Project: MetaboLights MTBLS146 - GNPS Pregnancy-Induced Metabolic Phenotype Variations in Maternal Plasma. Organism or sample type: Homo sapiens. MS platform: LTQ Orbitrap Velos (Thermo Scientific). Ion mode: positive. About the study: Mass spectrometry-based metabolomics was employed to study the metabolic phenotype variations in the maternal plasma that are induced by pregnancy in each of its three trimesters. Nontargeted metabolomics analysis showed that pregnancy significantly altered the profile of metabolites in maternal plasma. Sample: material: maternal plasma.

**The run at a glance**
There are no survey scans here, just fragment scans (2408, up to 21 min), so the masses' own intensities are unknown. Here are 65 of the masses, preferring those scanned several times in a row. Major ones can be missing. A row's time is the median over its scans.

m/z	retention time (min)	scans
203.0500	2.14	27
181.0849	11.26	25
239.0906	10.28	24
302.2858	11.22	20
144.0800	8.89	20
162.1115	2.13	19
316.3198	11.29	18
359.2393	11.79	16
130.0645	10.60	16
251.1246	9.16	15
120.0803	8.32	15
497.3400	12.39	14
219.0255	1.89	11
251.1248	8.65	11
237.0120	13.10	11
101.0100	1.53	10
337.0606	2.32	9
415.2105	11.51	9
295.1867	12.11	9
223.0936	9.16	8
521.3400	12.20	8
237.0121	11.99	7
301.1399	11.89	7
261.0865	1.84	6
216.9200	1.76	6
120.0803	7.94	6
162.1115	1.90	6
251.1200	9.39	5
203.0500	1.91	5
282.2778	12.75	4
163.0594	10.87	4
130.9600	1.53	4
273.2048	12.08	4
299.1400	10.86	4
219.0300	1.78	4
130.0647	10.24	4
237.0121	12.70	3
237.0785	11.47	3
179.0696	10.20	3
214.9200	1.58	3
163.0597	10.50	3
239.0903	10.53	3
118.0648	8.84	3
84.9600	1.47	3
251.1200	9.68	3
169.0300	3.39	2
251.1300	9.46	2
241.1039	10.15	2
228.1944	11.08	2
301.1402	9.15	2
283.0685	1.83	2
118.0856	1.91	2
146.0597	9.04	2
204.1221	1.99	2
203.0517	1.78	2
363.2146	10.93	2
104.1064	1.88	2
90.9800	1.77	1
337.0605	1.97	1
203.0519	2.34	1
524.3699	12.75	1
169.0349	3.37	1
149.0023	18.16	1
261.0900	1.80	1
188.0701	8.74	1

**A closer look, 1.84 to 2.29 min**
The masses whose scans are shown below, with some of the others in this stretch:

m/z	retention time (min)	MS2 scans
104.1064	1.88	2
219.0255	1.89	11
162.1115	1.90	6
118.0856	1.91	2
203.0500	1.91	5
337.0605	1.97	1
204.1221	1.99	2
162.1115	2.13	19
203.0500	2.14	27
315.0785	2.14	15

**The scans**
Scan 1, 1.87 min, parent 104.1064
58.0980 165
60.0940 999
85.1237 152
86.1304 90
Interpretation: Ion formula probably C5H14NO+.

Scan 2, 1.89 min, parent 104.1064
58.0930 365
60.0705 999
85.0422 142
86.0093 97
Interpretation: Ion formula probably C5H14NO+. Some main peaks are unassigned, so the spectrum may be mixed.

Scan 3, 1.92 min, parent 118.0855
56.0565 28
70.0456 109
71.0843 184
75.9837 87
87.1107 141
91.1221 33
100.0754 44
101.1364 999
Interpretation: Ion formula probably C5H12NO2+. Some main peaks are unassigned, so the spectrum may be mixed.

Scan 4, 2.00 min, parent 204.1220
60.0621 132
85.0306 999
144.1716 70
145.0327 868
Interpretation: Ion formula probably C9H18NO4+. A better scan would help confirm this. Some main peaks are unassigned, so the spectrum may be mixed.

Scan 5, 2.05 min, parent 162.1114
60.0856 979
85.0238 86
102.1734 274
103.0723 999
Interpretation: Ion formula probably C7H16NO3+. A better scan would help confirm this. Some main peaks are unassigned, so the spectrum may be mixed.

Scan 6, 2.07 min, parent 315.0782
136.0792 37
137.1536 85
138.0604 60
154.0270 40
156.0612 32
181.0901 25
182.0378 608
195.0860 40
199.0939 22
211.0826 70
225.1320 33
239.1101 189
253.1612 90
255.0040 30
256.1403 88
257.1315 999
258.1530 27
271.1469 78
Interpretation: Ion formula probably C10H16N2NaO8+. A better scan would help confirm this. Some main peaks are unassigned, so the spectrum may be mixed.

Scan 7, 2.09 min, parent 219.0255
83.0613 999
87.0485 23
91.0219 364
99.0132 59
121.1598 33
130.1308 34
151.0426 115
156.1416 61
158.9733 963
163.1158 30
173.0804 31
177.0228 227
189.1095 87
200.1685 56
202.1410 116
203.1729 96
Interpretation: Likely inorganic or metal-containing ion. A better scan would help confirm this. (p = 0.76)

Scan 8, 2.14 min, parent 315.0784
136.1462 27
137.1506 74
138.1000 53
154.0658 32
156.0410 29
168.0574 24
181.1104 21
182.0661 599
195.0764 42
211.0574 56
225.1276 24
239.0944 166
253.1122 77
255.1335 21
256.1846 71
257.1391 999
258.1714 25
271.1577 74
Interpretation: Ion formula probably C10H16N2NaO8+. A better scan would help confirm this. Some main peaks are unassigned, so the spectrum may be mixed.

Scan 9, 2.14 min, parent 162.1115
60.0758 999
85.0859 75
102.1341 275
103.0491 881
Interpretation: Ion formula probably C7H16NO3+. A better scan would help confirm this. Some main peaks are unassigned, so the spectrum may be mixed.

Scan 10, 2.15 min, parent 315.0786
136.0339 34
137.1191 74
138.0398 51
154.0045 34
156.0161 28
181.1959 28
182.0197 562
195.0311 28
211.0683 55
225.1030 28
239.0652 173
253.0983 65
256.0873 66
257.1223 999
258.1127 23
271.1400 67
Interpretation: Ion formula probably C10H16N2NaO8+. A better scan would help confirm this. Some main peaks are unassigned, so the spectrum may be mixed.

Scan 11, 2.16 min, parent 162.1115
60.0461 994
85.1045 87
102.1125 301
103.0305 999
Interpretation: Ion formula probably C7H16NO3+. A better scan would help confirm this. Some main peaks are unassigned, so the spectrum may be mixed.

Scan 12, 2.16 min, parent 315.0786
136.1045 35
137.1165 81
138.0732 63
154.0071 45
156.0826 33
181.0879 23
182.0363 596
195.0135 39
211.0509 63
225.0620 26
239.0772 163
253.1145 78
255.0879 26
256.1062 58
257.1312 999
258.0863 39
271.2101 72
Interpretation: Ion formula probably C10H16N2NaO8+. A better scan would help confirm this. Some main peaks are unassigned, so the spectrum may be mixed.

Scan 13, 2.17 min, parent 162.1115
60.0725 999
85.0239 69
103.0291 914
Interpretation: Ion formula probably C7H16NO3+. Some main peaks are unassigned, so the spectrum may be mixed.

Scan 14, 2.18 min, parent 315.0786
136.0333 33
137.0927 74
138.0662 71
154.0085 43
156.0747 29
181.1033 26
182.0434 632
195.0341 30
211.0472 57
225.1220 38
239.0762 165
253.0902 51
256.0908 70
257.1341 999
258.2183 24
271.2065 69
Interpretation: Ion formula probably C10H16N2NaO8+. A better scan would help confirm this. Some main peaks are unassigned, so the spectrum may be mixed.

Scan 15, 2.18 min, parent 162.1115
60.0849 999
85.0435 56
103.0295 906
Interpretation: The ion is C7H16NO3+. A better scan would help confirm this. Some main peaks are unassigned, so the spectrum may be mixed.

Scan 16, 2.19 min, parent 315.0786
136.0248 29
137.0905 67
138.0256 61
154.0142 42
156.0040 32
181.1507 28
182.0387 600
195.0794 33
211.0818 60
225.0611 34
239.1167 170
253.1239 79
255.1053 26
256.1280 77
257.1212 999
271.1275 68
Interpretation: Ion formula probably C10H16N2NaO8+. A better scan would help confirm this. Some main peaks are unassigned, so the spectrum may be mixed.

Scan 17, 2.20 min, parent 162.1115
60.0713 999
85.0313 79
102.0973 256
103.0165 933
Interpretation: Ion formula probably C7H16NO3+. A better scan would help confirm this. Some main peaks are unassigned, so the spectrum may be mixed.

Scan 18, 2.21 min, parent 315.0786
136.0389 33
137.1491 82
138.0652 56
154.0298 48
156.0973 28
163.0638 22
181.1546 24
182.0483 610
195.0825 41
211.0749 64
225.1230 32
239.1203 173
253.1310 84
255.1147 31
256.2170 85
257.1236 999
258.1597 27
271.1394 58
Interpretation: Ion formula probably C10H16N2NaO8+. A better scan would help confirm this. Some main peaks are unassigned, so the spectrum may be mixed.

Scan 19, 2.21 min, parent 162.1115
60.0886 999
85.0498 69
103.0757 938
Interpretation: Ion formula probably C7H16NO3+. Some main peaks are unassigned, so the spectrum may be mixed.

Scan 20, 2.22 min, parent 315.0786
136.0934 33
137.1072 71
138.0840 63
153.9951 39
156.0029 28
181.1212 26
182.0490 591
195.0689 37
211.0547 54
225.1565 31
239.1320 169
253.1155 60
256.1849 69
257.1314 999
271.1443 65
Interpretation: Ion formula probably C10H16N2NaO8+. A better scan would help confirm this. Some main peaks are unassigned, so the spectrum may be mixed.

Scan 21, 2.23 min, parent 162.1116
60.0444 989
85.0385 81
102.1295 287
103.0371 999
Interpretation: Ion formula probably C7H16NO3+. A better scan would help confirm this. Some main peaks are unassigned, so the spectrum may be mixed.

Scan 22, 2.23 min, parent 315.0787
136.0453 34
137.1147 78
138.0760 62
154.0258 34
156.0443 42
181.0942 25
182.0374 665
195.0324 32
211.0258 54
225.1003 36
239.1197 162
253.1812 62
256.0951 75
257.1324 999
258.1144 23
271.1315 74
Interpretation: Ion formula probably C10H16N2NaO8+. A better scan would help confirm this. Some main peaks are unassigned, so the spectrum may be mixed.

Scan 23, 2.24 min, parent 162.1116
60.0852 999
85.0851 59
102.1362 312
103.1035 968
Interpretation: Ion formula probably C7H16NO3+. A better scan would help confirm this. Some main peaks are unassigned, so the spectrum may be mixed.

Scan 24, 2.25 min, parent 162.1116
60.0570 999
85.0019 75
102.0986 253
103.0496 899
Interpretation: Ion formula probably C7H16NO3+. A better scan would help confirm this. Some main peaks are unassigned, so the spectrum may be mixed.

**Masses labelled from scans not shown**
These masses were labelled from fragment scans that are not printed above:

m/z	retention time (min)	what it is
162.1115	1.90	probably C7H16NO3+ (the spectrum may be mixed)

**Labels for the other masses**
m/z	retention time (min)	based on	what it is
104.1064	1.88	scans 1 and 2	tentatively C5H14NO+
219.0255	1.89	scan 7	probably an inorganic or metal-containing ion
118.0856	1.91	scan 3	tentatively C5H12NO2+ (the spectrum may be mixed)
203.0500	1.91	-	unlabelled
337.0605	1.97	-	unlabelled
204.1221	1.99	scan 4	tentatively C9H18NO4+ (the spectrum may be mixed)
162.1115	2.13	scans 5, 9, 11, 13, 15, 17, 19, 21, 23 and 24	tentatively C7H16NO3+ (the spectrum may be mixed)
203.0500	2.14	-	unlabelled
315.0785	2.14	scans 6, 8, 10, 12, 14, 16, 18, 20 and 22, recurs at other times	tentatively C10H16N2NaO8+ (the spectrum may be mixed) (perhaps background, or a peak's tail)